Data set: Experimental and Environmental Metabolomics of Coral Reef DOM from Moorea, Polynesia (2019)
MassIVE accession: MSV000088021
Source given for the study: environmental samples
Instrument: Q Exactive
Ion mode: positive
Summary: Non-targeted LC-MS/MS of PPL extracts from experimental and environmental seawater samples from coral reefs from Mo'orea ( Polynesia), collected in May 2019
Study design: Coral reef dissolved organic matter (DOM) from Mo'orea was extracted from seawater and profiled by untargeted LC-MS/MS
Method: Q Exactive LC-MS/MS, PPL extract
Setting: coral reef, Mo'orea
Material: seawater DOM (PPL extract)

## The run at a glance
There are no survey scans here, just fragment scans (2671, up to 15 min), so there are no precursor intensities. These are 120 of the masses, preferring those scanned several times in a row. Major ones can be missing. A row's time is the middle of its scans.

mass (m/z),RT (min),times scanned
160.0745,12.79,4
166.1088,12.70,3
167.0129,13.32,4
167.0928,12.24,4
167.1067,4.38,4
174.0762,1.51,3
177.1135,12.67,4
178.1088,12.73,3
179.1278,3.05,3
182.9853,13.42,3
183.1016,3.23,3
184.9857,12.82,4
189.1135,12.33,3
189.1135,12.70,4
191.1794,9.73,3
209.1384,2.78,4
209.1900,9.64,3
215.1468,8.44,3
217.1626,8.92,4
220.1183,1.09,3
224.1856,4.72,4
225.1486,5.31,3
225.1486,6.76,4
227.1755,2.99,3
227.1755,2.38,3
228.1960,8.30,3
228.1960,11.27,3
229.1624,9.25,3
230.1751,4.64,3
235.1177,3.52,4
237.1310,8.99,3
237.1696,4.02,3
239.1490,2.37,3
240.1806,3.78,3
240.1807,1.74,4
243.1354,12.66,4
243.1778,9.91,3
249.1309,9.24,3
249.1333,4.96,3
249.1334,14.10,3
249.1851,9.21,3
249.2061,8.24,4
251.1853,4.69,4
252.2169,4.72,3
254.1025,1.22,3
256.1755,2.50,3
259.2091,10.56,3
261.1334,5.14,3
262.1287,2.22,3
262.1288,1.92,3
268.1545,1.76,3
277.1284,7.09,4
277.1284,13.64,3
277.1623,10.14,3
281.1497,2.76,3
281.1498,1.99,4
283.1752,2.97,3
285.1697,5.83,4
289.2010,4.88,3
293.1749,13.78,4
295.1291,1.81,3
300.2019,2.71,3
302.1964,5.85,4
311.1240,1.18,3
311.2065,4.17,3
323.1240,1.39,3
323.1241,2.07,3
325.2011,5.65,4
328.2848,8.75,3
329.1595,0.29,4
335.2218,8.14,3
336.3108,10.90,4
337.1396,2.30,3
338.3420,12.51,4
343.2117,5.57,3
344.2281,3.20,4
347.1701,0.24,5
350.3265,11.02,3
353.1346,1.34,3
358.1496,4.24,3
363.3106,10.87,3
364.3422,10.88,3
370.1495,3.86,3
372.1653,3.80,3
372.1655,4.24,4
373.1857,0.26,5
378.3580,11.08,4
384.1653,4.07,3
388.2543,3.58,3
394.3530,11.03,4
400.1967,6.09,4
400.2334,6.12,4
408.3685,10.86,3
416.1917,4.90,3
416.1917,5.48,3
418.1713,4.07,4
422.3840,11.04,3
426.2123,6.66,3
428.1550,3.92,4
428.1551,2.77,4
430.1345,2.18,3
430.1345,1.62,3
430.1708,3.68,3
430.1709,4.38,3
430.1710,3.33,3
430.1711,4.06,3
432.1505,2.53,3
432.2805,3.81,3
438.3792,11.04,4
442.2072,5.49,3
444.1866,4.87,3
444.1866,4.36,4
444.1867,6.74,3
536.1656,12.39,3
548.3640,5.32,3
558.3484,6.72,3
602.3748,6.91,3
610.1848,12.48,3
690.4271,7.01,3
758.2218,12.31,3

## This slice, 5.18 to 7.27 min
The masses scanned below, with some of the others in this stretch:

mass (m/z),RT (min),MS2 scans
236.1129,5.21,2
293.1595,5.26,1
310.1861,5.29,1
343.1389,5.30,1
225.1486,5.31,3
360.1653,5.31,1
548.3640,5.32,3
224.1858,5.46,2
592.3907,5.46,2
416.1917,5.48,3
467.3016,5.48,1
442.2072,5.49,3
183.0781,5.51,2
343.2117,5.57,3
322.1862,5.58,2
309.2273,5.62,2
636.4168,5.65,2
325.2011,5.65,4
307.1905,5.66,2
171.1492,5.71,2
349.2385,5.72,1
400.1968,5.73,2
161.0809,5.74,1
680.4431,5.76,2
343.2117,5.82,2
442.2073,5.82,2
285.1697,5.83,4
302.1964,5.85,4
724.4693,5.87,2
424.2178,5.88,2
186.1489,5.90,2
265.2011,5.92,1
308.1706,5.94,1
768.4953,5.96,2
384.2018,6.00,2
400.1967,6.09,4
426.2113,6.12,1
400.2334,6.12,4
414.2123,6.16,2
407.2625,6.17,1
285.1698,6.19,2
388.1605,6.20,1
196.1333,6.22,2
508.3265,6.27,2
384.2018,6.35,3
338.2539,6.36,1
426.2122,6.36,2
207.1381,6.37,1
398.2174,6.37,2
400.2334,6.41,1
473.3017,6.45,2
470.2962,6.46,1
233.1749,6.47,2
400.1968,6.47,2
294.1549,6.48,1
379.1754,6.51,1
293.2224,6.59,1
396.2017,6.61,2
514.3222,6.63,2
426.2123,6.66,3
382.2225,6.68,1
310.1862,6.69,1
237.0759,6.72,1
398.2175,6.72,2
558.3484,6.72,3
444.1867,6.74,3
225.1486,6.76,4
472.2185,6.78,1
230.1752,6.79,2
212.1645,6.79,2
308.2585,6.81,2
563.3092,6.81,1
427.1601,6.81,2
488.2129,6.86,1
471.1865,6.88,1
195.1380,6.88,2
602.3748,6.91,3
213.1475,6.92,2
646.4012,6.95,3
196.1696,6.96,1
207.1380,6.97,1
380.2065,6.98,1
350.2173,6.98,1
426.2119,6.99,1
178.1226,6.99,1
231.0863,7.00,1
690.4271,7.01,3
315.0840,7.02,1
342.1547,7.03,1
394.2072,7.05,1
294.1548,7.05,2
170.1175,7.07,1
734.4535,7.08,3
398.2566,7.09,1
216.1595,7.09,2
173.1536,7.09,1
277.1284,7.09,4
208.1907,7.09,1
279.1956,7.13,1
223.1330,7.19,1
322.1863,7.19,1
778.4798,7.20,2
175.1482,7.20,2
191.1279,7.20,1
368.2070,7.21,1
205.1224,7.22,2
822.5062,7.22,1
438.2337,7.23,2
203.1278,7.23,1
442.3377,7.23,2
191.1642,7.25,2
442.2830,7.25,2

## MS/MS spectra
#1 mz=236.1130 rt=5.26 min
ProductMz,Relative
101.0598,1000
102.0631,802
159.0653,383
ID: Likely triacetin, CC(=O)OCC(COC(C)=O)OC(C)=O (C9H14O6, [M+NH4]+). Estimated probability 0.71.
Assigned peaks: 101.0598 C5H9O2+ loss of C4H9NO4; 159.0653 C7H11O4+ loss of C2H7NO2
Candidates for C9H14O6 [M+NH4]+, with the chance of each: triacetin, CC(=O)OCC(COC(C)=O)OC(C)=O, p=0.71; 1,1-diacetyloxypropan-2-yl acetate, CC(=O)OC(C)C(OC(C)=O)OC(C)=O, p=0.06; other, p=0.23

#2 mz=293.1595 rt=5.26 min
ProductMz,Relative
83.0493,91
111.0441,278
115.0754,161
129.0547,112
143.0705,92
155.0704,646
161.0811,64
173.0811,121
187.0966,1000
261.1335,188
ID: Ion C13H25O7+, likely [M+H]+ of C13H24O7; structure open. Estimated probability 1.00.
Assigned peaks: 83.0493 C5H7O+; 111.0441 C6H7O2+; 115.0754 C6H11O2+ loss of C7H14O5; 129.0547 C6H9O3+ loss of C7H16O4; 143.0705 C7H11O3+ loss of C6H14O4; 155.0704 C8H11O3+; 161.0811 C7H13O4+ loss of C6H12O3; 173.0811 C8H13O4+ loss of C5H12O3; 187.0966 C9H15O4+ loss of C4H10O3; 261.1335 C12H21O6+ loss of CH4O

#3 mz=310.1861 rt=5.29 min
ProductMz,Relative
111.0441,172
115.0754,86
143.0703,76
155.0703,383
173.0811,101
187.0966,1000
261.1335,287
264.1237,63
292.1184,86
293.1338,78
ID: Elutes with scan 2, and the two masses fit one molecule, C13H24O7, as [M+H]+ there and [M+NH4]+ here. So this ion is probably C13H28NO7+.

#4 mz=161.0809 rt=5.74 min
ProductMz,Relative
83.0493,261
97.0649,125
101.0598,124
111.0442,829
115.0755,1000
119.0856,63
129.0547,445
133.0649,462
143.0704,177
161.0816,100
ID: Tentatively Methyl hexanedioate, COC(=O)CCCCC(=O)O or a related isomer (C7H12O4, [M+H]+). Estimated probability 0.53.
Assigned peaks: 83.0493 C5H7O+ loss of C2H6O3; 97.0649 C6H9O+ loss of CH2O2 + H2O; 101.0598 C5H9O2+ loss of C2H4O2; 111.0442 C6H7O2+; 115.0755 C6H11O2+ loss of CH2O2; 129.0547 C6H9O3+ loss of CH4O; 143.0704 C7H11O3+ loss of H2O; 161.0816 precursor
Candidates for C7H12O4 [M+H]+, with the chance of each: Methyl hexanedioate, COC(=O)CCCCC(=O)O, p=0.14; pimelic acid, O=C(O)CCCCCC(=O)O, p=0.07; other, p=0.79

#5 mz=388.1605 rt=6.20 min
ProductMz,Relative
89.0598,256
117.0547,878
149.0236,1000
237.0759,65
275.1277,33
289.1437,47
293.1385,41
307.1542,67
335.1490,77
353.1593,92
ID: Ion C17H26NO9+, likely [M+NH4]+ of C17H22O9; structure open. Estimated probability 0.89. Class: Benzene and substituted derivatives.
Assigned peaks: 89.0598 C4H9O2+; 117.0547 C5H9O3+; 149.0236 C8H5O3+; 237.0759 C12H13O5+ loss of C5H13NO4; 293.1385 C16H21O5+ loss of CH5NO4

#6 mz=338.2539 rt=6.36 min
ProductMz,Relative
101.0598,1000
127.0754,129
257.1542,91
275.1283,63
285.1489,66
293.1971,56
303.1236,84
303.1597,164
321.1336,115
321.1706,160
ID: Ion C16H36NO6+, likely [M+NH4]+ of C16H32O6; structure open. Estimated probability 0.93.
Assigned peaks: 101.0598 C5H9O2+; 127.0754 C7H11O2+; 293.1971 C14H29O6+ loss of C2H7N

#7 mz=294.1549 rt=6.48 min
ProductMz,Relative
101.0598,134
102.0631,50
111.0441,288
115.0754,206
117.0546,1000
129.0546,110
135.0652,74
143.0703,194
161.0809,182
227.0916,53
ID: Ion C12H24NO7+, likely [M+NH4]+ of C12H20O7; structure open. Estimated probability 0.99.
Assigned peaks: 101.0598 C5H9O2+ loss of C7H15NO5; 111.0441 C6H7O2+; 115.0754 C6H11O2+ loss of C6H13NO5; 117.0546 C5H9O3+ loss of C7H15NO4; 129.0546 C6H9O3+ loss of C6H15NO4; 135.0652 C5H11O4+ loss of C7H13NO3; 143.0703 C7H11O3+ loss of C5H13NO4; 161.0809 C7H13O4+ loss of C5H11NO3; 227.0916 C11H15O5+

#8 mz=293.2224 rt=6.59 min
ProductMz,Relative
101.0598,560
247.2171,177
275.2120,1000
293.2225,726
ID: Ion formula C17H29N2O2+; adduct and structure open. Estimated probability 1.00.
Assigned peaks: 101.0598 C5H9O2+ loss of C12H20N2; 247.2171 C16H27N2+ loss of CH2O2; 275.2120 C17H27N2O+ loss of H2O; 293.2225 precursor

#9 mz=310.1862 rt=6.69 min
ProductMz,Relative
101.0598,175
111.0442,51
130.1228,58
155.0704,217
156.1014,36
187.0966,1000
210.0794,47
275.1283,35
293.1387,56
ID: Ion formula C13H28NO7+; adduct and structure open. A better scan would help confirm this. Some main peaks are unassigned, so the spectrum may be mixed.

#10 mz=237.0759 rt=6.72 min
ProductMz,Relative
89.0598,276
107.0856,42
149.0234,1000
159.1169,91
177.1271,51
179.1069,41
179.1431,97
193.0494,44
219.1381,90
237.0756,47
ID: Ion formula C12H13O5+; adduct and structure open. Estimated probability 1.00.
Assigned peaks: 89.0598 C4H9O2+ loss of C8H4O3; 107.0856 C8H11+ loss of C4H2O5; 149.0234 C8H5O3+ loss of C4H8O2; 193.0494 C10H9O4+ loss of C2H4O; 237.0756 precursor

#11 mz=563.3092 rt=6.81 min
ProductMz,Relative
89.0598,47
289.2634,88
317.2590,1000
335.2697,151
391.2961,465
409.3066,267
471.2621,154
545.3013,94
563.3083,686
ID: Ion C26H40FN8O5+; neutral C26H39FN8O5, RDBE 11; structure open.
Assigned peaks: 289.2634 C19H33N2+; 317.2590 C20H33N2O+; 409.3066 C24H37N6+ loss of C2H3FN2O5; 545.3013 C26H38FN8O4+ loss of H2O; 563.3083 precursor

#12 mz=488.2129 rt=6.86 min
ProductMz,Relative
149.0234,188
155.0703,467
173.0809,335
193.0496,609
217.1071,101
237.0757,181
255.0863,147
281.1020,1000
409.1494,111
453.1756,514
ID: Ion C22H34NO11+, likely [M+NH4]+ of C22H30O11; structure open. Estimated probability 0.75.
Assigned peaks: 149.0234 C8H5O3+; 155.0703 C8H11O3+; 173.0809 C8H13O4+; 193.0496 C10H9O4+; 217.1071 C10H17O5+; 237.0757 C12H13O5+; 255.0863 C12H15O6+; 281.1020 C14H17O6+; 409.1494 C20H25O9+; 453.1756 C22H29O10+ loss of H2O + NH3

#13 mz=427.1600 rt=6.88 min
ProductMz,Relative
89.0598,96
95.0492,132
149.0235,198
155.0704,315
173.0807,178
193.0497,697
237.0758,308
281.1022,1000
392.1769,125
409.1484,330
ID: Ion C20H27O10+, likely [M+H]+ of C20H26O10; structure open. Estimated probability 0.85.
Assigned peaks: 89.0598 C4H9O2+; 95.0492 C6H7O+; 149.0235 C8H5O3+; 155.0704 C8H11O3+; 173.0807 C8H13O4+; 193.0497 C10H9O4+; 237.0758 C12H13O5+ loss of C8H14O5; 281.1022 C14H17O6+ loss of C6H10O4; 409.1484 C20H25O9+ loss of H2O

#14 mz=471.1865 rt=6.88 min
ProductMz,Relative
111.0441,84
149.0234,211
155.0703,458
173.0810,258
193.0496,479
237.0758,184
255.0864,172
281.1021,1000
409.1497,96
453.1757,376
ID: Appears at about the same time as scan 12, and together they fit one molecule, C22H30O11, as [M+NH4]+ there and [M+H]+ here. That would make the ion C22H31O11+.
Assigned peaks: 111.0441 C6H7O2+; 149.0234 C8H5O3+; 155.0703 C8H11O3+; 173.0810 C8H13O4+; 193.0496 C10H9O4+; 237.0758 C12H13O5+; 255.0864 C12H15O6+; 281.1021 C14H17O6+ loss of C8H14O5; 409.1497 C20H25O9+ loss of C2H6O2; 453.1757 C22H29O10+ loss of H2O

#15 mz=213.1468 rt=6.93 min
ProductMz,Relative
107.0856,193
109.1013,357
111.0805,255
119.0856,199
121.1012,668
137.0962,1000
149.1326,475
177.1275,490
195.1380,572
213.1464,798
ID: Small ions: 149.1326 C11H17+, 137.0962 C9H13O+, 121.1012 C9H13+, 111.0805 C7H11O+, 109.1013 C8H13+, 107.0856 C8H11+.

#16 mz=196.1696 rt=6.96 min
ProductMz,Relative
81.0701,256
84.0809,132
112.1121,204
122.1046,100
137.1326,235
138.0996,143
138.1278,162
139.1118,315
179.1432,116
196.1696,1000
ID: Ion formula C12H22NO+; adduct and structure open. Estimated probability 0.99.
Assigned peaks: 81.0701 C6H9+ loss of C6H13NO; 84.0809 C5H10N+ loss of C7H12O; 112.1121 C7H14N+ loss of C5H8O; 137.1326 C10H17+ loss of C2H5NO; 138.1278 C9H16N+ loss of C3H6O; 139.1118 C9H15O+ loss of C3H7N; 179.1432 C12H19O+ loss of NH3; 196.1696 precursor

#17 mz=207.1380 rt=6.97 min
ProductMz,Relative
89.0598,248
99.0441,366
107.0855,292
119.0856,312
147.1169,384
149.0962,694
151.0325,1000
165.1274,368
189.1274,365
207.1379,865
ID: Ion formula C13H19O2+; adduct and structure open. Estimated probability 1.00.
Assigned peaks: 99.0441 C5H7O2+ loss of C8H12; 107.0855 C8H11+ loss of C5H8O2; 119.0856 C9H11+ loss of C4H8O2; 147.1169 C11H15+ loss of C2H4O2; 149.0962 C10H13O+ loss of C3H6O; 165.1274 C11H17O+ loss of C2H2O; 189.1274 C13H17O+ loss of H2O; 207.1379 precursor

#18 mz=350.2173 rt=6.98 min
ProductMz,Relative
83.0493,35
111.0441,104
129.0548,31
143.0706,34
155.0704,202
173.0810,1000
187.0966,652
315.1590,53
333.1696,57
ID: Ion C16H32NO7+, likely [M+NH4]+ of C16H28O7; structure open. Estimated probability 0.88.
Assigned peaks: 111.0441 C6H7O2+; 155.0704 C8H11O3+; 173.0810 C8H13O4+ loss of C8H19NO3; 187.0966 C9H15O4+ loss of C7H17NO3

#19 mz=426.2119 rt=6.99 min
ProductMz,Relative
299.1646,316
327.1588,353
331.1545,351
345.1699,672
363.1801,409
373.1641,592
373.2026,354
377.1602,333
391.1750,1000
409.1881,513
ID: Ion C21H32NO8+, likely [M+NH4]+ of C21H28O8; structure open. Estimated probability 0.97.
Assigned peaks: 299.1646 C19H23O3+; 327.1588 C20H23O4+; 331.1545 C19H23O5+; 345.1699 C20H25O5+; 363.1801 C20H27O6+ loss of CH5NO2; 373.1641 C21H25O6+ loss of 2 H2O + NH3; 377.1602 C20H25O7+; 391.1750 C21H27O7+ loss of H2O + NH3

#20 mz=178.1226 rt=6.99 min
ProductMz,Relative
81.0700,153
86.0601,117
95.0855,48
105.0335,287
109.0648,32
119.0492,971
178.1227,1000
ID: Ion C11H16NO+, likely [M+H]+ of C11H15NO; structure open. Estimated probability 0.99. Class: Benzene and substituted derivatives.
Assigned peaks: 81.0700 C6H9+ loss of C5H7NO; 86.0601 C4H8NO+ loss of C7H8; 95.0855 C7H11+ loss of C4H5NO; 105.0335 C7H5O+ loss of C4H11N; 119.0492 C8H7O+ loss of C3H9N; 178.1227 precursor

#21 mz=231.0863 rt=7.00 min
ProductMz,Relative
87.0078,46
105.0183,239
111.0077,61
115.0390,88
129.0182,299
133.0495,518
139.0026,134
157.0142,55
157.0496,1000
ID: Ion C10H15O6+, likely [M+H]+ of C10H14O6; structure open. Estimated probability 0.77.
Assigned peaks: 87.0078 C3H3O3+ loss of C7H12O3; 105.0183 C3H5O4+ loss of C7H10O2; 111.0077 C5H3O3+ loss of C5H12O3; 115.0390 C5H7O3+ loss of C5H8O3; 129.0182 C5H5O4+ loss of C5H10O2; 133.0495 C5H9O4+ loss of C5H6O2; 157.0142 C6H5O5+ loss of C4H10O; 157.0496 C7H9O4+ loss of C3H6O2
Candidates, with the chance of each: 5-ethoxy-3-ethoxycarbonyl-3-hydroxy-5-oxopentanoic acid, CCOC(=O)CC(O)(CC(=O)O)C(=O)OCC as [M+H-H2O]+, p=0.07; CCOC(=O)CC(=O)CC(=O)C(=O)OCC as [M+H]+ (in silico), p=0.06; CCOC(=O)CC(O)(CC(=O)OCC)C(=O)O as [M+H-H2O]+, p=0.05; other, p=0.82

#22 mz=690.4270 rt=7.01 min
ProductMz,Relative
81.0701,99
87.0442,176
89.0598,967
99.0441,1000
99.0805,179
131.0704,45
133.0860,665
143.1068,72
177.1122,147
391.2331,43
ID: Ion C31H64NO15+, likely [M+NH4]+ of C31H60O15; structure open. Estimated probability 0.99. Class: Organooxygen compounds.
Assigned peaks: 81.0701 C6H9+; 87.0442 C4H7O2+; 89.0598 C4H9O2+; 99.0441 C5H7O2+; 99.0805 C6H11O+; 131.0704 C6H11O3+; 133.0860 C6H13O3+; 143.1068 C8H15O2+; 177.1122 C8H17O4+
Candidates for C31H60O15 [M+NH4]+, with the chance of each: C#CCOCCOCCOCCOCCOCCOCCOCCOCCOCCOCCOCCOCCOCCOCCO, p=0.19; C=CC(=O)OCCOCCOCCOCCOCCOCCOCCOCCOCCOCCOCCOCCOCCOCC, p=0.06; other, p=0.75

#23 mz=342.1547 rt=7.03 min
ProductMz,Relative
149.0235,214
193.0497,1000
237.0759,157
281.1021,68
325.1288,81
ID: Ion C16H24NO7+, likely [M+NH4]+ of C16H20O7; structure open. Estimated probability 0.99.
Assigned peaks: 149.0235 C8H5O3+ loss of C8H19NO4; 193.0497 C10H9O4+ loss of C6H15NO3; 237.0759 C12H13O5+ loss of C4H11NO2; 281.1021 C14H17O6+ loss of C2H7NO; 325.1288 C16H21O7+ loss of NH3
Candidates for C16H20O7 [M+NH4]+, with the chance of each: O=C1OCCOCCOCCOCCOC(=O)c2cccc1c2, p=0.27; O=C1OCCOCCOCCOCCOC(=O)c2ccccc21, p=0.08; O=C1OCCOCCOCCOCCOC(=O)c2ccc1cc2, p=0.04; other, p=0.61

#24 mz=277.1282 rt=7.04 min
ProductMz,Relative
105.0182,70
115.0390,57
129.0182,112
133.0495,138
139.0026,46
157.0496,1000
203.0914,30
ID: Putatively Triethyl citrate (C12H20O7, [M+H]+): CCOC(=O)CC(O)(CC(=O)OCC)C(=O)OCC.
Assigned peaks: 105.0182 C3H5O4+ loss of C9H16O3; 115.0390 C5H7O3+ loss of C7H14O4; 129.0182 C5H5O4+ loss of C7H16O3; 133.0495 C5H9O4+ loss of C7H12O3; 157.0496 C7H9O4+ loss of C5H12O3; 203.0914 C9H15O5+ loss of C3H6O2

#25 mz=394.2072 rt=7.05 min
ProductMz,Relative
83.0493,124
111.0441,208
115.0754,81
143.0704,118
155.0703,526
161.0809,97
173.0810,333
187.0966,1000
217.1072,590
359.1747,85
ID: Ion C17H32NO9+, likely [M+NH4]+ of C17H28O9; structure open. Estimated probability 0.99.
Assigned peaks: 83.0493 C5H7O+; 111.0441 C6H7O2+; 115.0754 C6H11O2+; 143.0704 C7H11O3+; 155.0703 C8H11O3+; 161.0809 C7H13O4+; 173.0810 C8H13O4+; 187.0966 C9H15O4+; 217.1072 C10H17O5+ loss of C7H15NO4
Candidates for C17H28O9 [M+NH4]+, with the chance of each: COC(=O)CCCCC(=O)OCCOCCOC(=O)CCCCC(=O)O (in silico), p=0.14; other, p=0.86

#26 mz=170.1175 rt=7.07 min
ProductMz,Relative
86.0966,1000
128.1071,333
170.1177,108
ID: Ion formula C9H16NO2+; adduct and structure open. May be an in-source fragment. Estimated probability 0.99.
Assigned peaks: 86.0966 C5H12N+ loss of C4H4O2; 128.1071 C7H14NO+ loss of C2H2O; 170.1177 precursor

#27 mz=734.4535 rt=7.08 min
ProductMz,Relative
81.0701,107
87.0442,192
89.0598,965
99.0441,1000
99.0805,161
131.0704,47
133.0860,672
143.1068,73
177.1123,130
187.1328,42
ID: Ion C33H68NO16+, likely [M+NH4]+ of C33H64O16; structure open. Estimated probability 0.97.
Assigned peaks: 81.0701 C6H9+; 87.0442 C4H7O2+; 89.0598 C4H9O2+; 99.0441 C5H7O2+; 99.0805 C6H11O+; 131.0704 C6H11O3+; 133.0860 C6H13O3+; 143.1068 C8H15O2+; 177.1123 C8H17O4+; 187.1328 C10H19O3+

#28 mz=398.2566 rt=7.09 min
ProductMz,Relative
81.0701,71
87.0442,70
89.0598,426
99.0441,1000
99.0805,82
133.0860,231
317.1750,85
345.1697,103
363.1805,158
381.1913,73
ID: Small ions: 133.0860 C6H13O3+, 99.0805 C6H11O+, 99.0441 C5H7O2+, 89.0598 C4H9O2+, 87.0442 C4H7O2+, 81.0701 C6H9+. Often a marker: 133.0860 (polyethylene glycol unit), 89.0598 (polyethylene glycol unit); isomers are possible.

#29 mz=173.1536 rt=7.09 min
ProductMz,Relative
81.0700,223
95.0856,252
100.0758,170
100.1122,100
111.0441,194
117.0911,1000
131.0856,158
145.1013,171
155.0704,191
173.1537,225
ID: Ion C10H21O2+, likely [M+H]+ of C10H20O2; structure open. Estimated probability 0.95.
Assigned peaks: 81.0700 C6H9+; 95.0856 C7H11+; 117.0911 C6H13O2+ loss of C4H8; 173.1537 precursor

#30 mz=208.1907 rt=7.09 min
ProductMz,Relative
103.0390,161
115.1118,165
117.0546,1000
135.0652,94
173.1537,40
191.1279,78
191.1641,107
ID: Ion C10H26NO3+, likely [M+NH4]+ of C10H22O3; structure open. Some main peaks are unassigned, so the spectrum may be mixed.

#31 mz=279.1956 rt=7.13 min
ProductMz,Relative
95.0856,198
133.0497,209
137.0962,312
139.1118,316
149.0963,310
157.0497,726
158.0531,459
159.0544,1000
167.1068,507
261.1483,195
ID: Ion formula probably C17H27O3+. Estimated probability 0.82.
Assigned peaks: 95.0856 C7H11+ loss of C10H16O3; 137.0962 C9H13O+ loss of C8H14O2; 139.1118 C9H15O+ loss of C8H12O2; 149.0963 C10H13O+ loss of C7H14O2; 167.1068 C10H15O2+ loss of C7H12O
Candidates for C17H26O3 [M+H]+, with the chance of each: CC=CC1OCC2(COC(C)=O)C(C)C=C(C)C1C2C, p=0.06; CCOC(=O)C(C)=CCCC1(C)C2CC=C(C)C1(O)C2, p=0.04; COC(=O)C1C2C3C(=O)CC1(C)C3(C)CCCC2(C)C, p=0.04; other, p=0.86

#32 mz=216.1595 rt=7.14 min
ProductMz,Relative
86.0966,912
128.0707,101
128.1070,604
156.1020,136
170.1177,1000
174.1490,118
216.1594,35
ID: Ethyl 3-(N-butylacetamido)propionate, CCCCN(CCC(=O)OCC)C(C)=O; C11H21NO3, [M+H]+. No standard was run. Estimated probability 0.95. Class: Carboxylic acids and derivatives.
Assigned peaks: 86.0966 C5H12N+ loss of C6H10O3; 128.0707 C6H10NO2+ loss of C5H12O; 128.1070 C7H14NO+ from *CN(CCCC)C(C)=O; 156.1020 C8H14NO2+ loss of C3H8O; 170.1177 C9H16NO2+ loss of C2H6O; 174.1490 C9H20NO2+ loss of C2H2O; 216.1594 precursor
Candidates for C11H21NO3 [M+H]+, with the chance of each: Ethyl 3-(N-butylacetamido)propionate, CCCCN(CCC(=O)OCC)C(C)=O, p=0.95; other, p=0.05

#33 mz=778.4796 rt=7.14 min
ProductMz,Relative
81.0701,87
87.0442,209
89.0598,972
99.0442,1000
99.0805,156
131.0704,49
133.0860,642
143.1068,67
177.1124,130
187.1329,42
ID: Ion C35H72NO17+, likely [M+NH4]+ of C35H68O17; structure open. Estimated probability 0.99.
Assigned peaks: 81.0701 C6H9+; 87.0442 C4H7O2+; 89.0598 C4H9O2+; 99.0442 C5H7O2+; 99.0805 C6H11O+; 131.0704 C6H11O3+; 133.0860 C6H13O3+; 143.1068 C8H15O2+; 177.1124 C8H17O4+; 187.1329 C10H19O3+
Candidates for C35H68O17 [M+NH4]+, with the chance of each: C#CCOCCOCCOCCOCCOCCOCCOCCOCCOCCOCCOCCOCCOCCOCCOCCOCCO, p=0.16; other, p=0.84

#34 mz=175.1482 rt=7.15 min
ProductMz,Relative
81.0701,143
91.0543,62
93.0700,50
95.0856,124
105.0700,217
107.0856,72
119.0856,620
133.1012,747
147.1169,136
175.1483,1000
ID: Ion formula C13H19+; adduct and structure open. Estimated probability 1.00.
Assigned peaks: 81.0701 C6H9+ loss of C7H10; 91.0543 C7H7+ loss of C6H12; 93.0700 C7H9+ loss of C6H10; 95.0856 C7H11+ loss of C6H8; 105.0700 C8H9+ loss of C5H10; 107.0856 C8H11+ loss of C5H8; 119.0856 C9H11+ loss of C4H8; 133.1012 C10H13+ loss of C3H6; 147.1169 C11H15+ loss of C2H4; 175.1483 precursor
Candidates for C13H20O [M+H-H2O]+, with the chance of each: 2,5,5-trimethyl-1,3,6,7-tetrahydronaphthalen-2-ol, CC1(O)CC=C2C(=CCCC2(C)C)C1, p=0.12; CC1=CC2=CC(O)CC(C)(C)C2CC1 (in silico), p=0.03; other, p=0.85

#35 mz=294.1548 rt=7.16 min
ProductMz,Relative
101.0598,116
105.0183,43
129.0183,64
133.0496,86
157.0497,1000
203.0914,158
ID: Elutes with scan 24, and the two masses fit one molecule, C12H20O7, as [M+H]+ there and [M+NH4]+ here. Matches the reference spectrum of Triethyl citrate. Formula C12H20O7, ion [M+NH4]+, structure CCOC(=O)CC(O)(CC(=O)OCC)C(=O)OCC. Stereochemistry is not determined.
Assigned peaks: 105.0183 C3H5O4+ loss of C9H19NO3; 129.0183 C5H5O4+; 133.0496 C5H9O4+ loss of C7H15NO3; 157.0497 C7H9O4+; 203.0914 C9H15O5+ loss of C3H9NO2

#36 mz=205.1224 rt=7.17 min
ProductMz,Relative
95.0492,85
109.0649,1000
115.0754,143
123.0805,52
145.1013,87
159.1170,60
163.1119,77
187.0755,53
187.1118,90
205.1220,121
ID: Ion formula C13H17O2+; adduct and structure open. Estimated probability 1.00.
Assigned peaks: 95.0492 C6H7O+ loss of C7H10O; 109.0649 C7H9O+ loss of C6H8O; 115.0754 C6H11O2+ loss of C7H6; 123.0805 C8H11O+ loss of C5H6O; 145.1013 C11H13+ loss of C2H4O2; 159.1170 C12H15+ loss of CH2O2; 163.1119 C11H15O+ loss of C2H2O; 187.1118 C13H15O+ loss of H2O; 205.1220 precursor

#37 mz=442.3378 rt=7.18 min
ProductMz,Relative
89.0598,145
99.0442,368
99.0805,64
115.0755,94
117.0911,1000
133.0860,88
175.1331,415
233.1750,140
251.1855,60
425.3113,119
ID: Likely PPG (7), CC(O)COC(C)COC(C)COC(C)COC(C)COC(C)COC(C)CO (C21H44O8, [M+NH4]+). Estimated probability 0.73. Class: Organooxygen compounds.
Assigned peaks: 89.0598 C4H9O2+ from *COC(C)CO; 99.0442 C5H7O2+; 99.0805 C6H11O+; 115.0755 C6H11O2+; 117.0911 C6H13O2+; 133.0860 C6H13O3+; 175.1331 C9H19O3+; 233.1750 C12H25O4+; 251.1855 C12H27O5+ loss of C9H21NO3; 425.3113 C21H45O8+ loss of NH3
Candidates for C21H44O8 [M+NH4]+, with the chance of each: PPG (7), CC(O)COC(C)COC(C)COC(C)COC(C)COC(C)COC(C)CO, p=0.73; CC(O)COCC(C)OCC(C)OCC(C)OCC(C)OCC(C)OCC(C)O, p=0.04; other, p=0.23

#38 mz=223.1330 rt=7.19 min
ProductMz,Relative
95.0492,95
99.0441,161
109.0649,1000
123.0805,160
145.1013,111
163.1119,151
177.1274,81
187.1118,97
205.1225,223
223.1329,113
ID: Ion formula C13H19O3+; adduct and structure open. Estimated probability 1.00.
Assigned peaks: 95.0492 C6H7O+ loss of C7H12O2; 99.0441 C5H7O2+ loss of C8H12O; 109.0649 C7H9O+ loss of C6H10O2; 123.0805 C8H11O+ loss of C5H8O2; 145.1013 C11H13+ loss of C2H6O3; 163.1119 C11H15O+ loss of C2H4O2; 177.1274 C12H17O+ loss of CH2O2; 187.1118 C13H15O+ loss of 2 H2O; 205.1225 C13H17O2+ loss of H2O; 223.1329 precursor

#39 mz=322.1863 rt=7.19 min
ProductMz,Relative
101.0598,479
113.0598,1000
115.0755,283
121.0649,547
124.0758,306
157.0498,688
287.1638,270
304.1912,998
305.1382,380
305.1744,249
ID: Ion formula C14H28NO7+; adduct and structure open. A better scan would help confirm this. Estimated probability 0.94.
Assigned peaks: 101.0598 C5H9O2+; 113.0598 C6H9O2+; 115.0755 C6H11O2+; 121.0649 C8H9O+; 157.0498 C7H9O4+

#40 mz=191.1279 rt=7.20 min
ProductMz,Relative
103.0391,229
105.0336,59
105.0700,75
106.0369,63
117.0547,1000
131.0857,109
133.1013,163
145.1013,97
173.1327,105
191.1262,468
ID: Ion C9H19O4+, likely [M+H]+ of C9H18O4; structure open. Estimated probability 0.89.
Assigned peaks: 103.0391 C4H7O3+ loss of C5H12O; 105.0700 C8H9+; 117.0547 C5H9O3+ loss of C4H10O; 191.1262 precursor

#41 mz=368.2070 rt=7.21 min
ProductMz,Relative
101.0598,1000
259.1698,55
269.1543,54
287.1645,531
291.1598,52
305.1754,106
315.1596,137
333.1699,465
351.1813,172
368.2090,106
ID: Ion C19H30NO6+, likely [M+NH4]+ of C19H26O6; structure open. Estimated probability 0.97.
Assigned peaks: 101.0598 C5H9O2+; 259.1698 C17H23O2+ loss of C2H7NO4; 269.1543 C18H21O2+; 287.1645 C18H23O3+; 291.1598 C17H23O4+ loss of C2H7NO2; 305.1754 C18H25O4+ loss of CH5NO2; 315.1596 C19H23O4+ loss of 2 H2O + NH3; 333.1699 C19H25O5+ loss of H2O + NH3; 351.1813 C19H27O6+ loss of NH3; 368.2090 precursor

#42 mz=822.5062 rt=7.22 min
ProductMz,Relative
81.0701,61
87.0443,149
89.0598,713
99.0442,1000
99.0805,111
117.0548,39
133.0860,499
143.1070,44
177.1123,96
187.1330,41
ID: Ion C37H76NO18+, likely [M+NH4]+ of C37H72O18; structure open. Estimated probability 0.90.
Assigned peaks: 81.0701 C6H9+; 87.0443 C4H7O2+; 89.0598 C4H9O2+; 99.0442 C5H7O2+; 99.0805 C6H11O+; 133.0860 C6H13O3+; 143.1070 C8H15O2+; 177.1123 C8H17O4+; 187.1330 C10H19O3+

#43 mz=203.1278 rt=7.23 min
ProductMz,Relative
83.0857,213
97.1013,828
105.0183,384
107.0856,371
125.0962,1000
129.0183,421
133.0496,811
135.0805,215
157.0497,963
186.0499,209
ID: Ion C10H19O4+, likely [M+H]+ of C10H18O4; structure open. Estimated probability 0.95.
Assigned peaks: 83.0857 C6H11+ loss of C4H8O4; 97.1013 C7H13+ loss of C3H6O4; 105.0183 C3H5O4+ loss of C7H14; 107.0856 C8H11+; 125.0962 C8H13O+ loss of C2H6O3; 133.0496 C5H9O4+ loss of C5H10; 135.0805 C9H11O+

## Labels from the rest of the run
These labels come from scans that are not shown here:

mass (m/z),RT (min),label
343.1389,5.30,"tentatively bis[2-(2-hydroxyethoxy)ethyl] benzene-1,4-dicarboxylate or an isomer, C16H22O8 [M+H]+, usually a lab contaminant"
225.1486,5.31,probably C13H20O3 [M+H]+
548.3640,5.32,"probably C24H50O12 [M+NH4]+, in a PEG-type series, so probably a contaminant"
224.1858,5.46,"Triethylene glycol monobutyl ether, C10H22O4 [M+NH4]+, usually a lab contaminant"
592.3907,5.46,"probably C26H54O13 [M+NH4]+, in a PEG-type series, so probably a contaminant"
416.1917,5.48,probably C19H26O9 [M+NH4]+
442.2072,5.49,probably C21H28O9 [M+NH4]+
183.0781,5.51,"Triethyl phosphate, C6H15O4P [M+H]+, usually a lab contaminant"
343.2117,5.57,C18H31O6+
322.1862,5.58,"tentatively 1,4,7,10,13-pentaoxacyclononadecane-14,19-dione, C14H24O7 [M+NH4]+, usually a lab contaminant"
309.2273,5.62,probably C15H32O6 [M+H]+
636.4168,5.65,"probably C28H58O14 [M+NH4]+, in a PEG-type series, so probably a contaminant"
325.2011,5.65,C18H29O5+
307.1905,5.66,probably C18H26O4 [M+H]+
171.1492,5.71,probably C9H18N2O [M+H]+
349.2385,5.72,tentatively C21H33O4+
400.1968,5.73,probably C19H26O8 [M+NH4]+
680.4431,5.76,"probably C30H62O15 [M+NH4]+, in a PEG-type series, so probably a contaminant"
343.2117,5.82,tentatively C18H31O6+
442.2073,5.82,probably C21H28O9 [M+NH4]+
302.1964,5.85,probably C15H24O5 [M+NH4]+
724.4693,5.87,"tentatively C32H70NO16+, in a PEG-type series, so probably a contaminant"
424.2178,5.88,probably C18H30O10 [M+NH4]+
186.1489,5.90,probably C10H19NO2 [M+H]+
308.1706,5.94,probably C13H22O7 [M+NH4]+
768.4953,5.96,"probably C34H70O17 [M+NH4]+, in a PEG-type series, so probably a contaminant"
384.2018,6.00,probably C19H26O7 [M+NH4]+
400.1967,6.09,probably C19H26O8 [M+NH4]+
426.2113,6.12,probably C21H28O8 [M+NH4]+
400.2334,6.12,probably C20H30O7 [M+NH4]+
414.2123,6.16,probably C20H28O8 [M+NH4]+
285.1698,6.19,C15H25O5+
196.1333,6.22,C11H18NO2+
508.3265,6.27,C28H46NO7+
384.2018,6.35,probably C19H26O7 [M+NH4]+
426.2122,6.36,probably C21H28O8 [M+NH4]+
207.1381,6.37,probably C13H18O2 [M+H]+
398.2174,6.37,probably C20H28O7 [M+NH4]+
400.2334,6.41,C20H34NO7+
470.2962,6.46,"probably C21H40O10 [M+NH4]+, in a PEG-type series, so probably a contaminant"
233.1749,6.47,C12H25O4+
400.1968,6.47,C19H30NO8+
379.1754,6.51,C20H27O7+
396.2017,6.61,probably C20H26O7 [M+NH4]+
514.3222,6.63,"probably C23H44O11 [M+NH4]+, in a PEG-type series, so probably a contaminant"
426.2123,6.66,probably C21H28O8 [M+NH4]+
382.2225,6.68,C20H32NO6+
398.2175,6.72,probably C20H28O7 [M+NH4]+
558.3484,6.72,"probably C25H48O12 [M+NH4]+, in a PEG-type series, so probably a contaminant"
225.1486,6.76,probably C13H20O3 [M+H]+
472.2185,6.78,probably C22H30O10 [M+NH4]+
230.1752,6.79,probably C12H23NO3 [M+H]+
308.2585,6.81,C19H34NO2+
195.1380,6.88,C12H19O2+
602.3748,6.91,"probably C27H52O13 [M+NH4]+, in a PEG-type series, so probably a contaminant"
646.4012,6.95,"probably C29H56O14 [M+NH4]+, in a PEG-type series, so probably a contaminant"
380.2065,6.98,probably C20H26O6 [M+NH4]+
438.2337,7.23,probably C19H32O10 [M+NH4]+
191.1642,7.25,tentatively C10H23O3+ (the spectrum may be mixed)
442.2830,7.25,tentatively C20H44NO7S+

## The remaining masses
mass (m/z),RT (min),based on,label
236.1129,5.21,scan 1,"likely triacetin, C9H14O6 [M+NH4]+"
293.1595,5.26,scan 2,probably C13H24O7 [M+H]+
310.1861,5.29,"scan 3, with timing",probably [M+NH4]+ of the molecule that gives 293.1595 (C13H24O7)
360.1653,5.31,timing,"probably [M+NH4]+ of the molecule that gives 343.1389 (C16H22O8), usually a lab contaminant"
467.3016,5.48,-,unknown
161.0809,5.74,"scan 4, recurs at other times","tentatively Methyl hexanedioate or an isomer, C7H12O4 [M+H]+ (perhaps background, or a peak's tail)"
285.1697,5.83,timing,probably [M+H]+ of the molecule that gives 302.1964 (C15H24O5)
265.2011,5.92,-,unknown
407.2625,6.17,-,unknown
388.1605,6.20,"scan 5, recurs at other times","probably C17H22O9 [M+NH4]+ (perhaps background, or a peak's tail)"
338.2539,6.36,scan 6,probably C16H32O6 [M+NH4]+
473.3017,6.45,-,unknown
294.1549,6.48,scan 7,probably C12H20O7 [M+NH4]+
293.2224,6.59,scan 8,C17H29N2O2+
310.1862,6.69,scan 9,probably C13H28NO7+ (the spectrum may be mixed)
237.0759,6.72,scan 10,C12H13O5+
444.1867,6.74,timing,probably [M+NH4]+ of the molecule that gives 427.1601 (C20H26O10)
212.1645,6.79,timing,probably [M+H-H2O]+ of the molecule that gives 230.1752 (C12H23NO3)
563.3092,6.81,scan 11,C26H40FN8O5+
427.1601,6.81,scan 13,probably C20H26O10 [M+H]+
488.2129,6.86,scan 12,probably C22H30O11 [M+NH4]+
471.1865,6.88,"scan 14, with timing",probably [M+H]+ of the molecule that gives 488.2129 (C22H30O11)
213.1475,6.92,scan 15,unknown
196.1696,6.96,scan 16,C12H22NO+
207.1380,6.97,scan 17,C13H19O2+
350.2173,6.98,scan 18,probably C16H28O7 [M+NH4]+
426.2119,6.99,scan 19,probably C21H28O8 [M+NH4]+
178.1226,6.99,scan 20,probably C11H15NO [M+H]+
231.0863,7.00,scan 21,probably C10H14O6 [M+H]+
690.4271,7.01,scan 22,"probably C31H60O15 [M+NH4]+, in a PEG-type series, so probably a contaminant"
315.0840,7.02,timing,"probably [M+K]+ of the molecule that gives 277.1284 (putatively Triethyl citrate), usually a lab contaminant"
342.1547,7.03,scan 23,probably C16H20O7 [M+NH4]+
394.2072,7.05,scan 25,probably C17H28O9 [M+NH4]+
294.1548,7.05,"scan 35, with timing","probably [M+NH4]+ of the molecule that gives 277.1284 (putatively Triethyl citrate), usually a lab contaminant"
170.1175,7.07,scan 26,C9H16NO2+
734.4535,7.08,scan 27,"probably C33H64O16 [M+NH4]+, in a PEG-type series, so probably a contaminant"
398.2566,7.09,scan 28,unknown
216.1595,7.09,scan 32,"Ethyl 3-(N-butylacetamido)propionate, C11H21NO3 [M+H]+"
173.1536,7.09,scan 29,probably C10H20O2 [M+H]+
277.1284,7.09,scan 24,"putatively Triethyl citrate, C12H20O7 [M+H]+, usually a lab contaminant"
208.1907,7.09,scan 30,probably C10H22O3 [M+NH4]+ (the spectrum may be mixed)
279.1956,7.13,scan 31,tentatively C17H27O3+
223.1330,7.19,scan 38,C13H19O3+
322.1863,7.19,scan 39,probably C14H28NO7+
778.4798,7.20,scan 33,"probably C35H68O17 [M+NH4]+, in a PEG-type series, so probably a contaminant"
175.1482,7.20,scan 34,C13H19+
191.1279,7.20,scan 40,probably C9H18O4 [M+H]+
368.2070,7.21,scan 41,probably C19H26O6 [M+NH4]+
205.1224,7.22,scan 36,C13H17O2+
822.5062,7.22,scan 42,"probably C37H72O18 [M+NH4]+, in a PEG-type series, so probably a contaminant"
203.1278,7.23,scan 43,probably C10H18O4 [M+H]+
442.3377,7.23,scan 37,"likely PPG (7), C21H44O8 [M+NH4]+, usually a lab contaminant"

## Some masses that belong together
- At 5.26 min, 2 masses probably come from one molecule, C13H24O7: 293.1595 [M+H]+ and 310.1861 [M+NH4]+.
- At 5.30 min, 2 masses probably come from one molecule, tentatively bis[2-(2-hydroxyethoxy)ethyl] benzene-1,4-dicarboxylate or an isomer (C16H22O8), usually a lab contaminant: 343.1389 [M+H]+ and 360.1653 [M+NH4]+.
- At 5.85 min, 2 masses probably come from one molecule, C15H24O5: 302.1964 [M+NH4]+ and 285.1697 [M+H]+.
- At 6.79 min, 2 masses probably come from one molecule, C12H23NO3: 230.1752 [M+H]+ and 212.1645 [M+H-H2O]+.
- At 6.81 min, 2 masses probably come from one molecule, C20H26O10: 427.1601 [M+H]+ and 444.1867 [M+NH4]+.
- At 6.86 min, 2 masses probably come from one molecule, C22H30O11: 488.2129 [M+NH4]+ and 471.1865 [M+H]+.
- At 7.09 min, 3 masses probably come from one molecule, putatively Triethyl citrate (C12H20O7), usually a lab contaminant: 277.1284 [M+H]+, 294.1548 [M+NH4]+ and 315.0840 [M+K]+.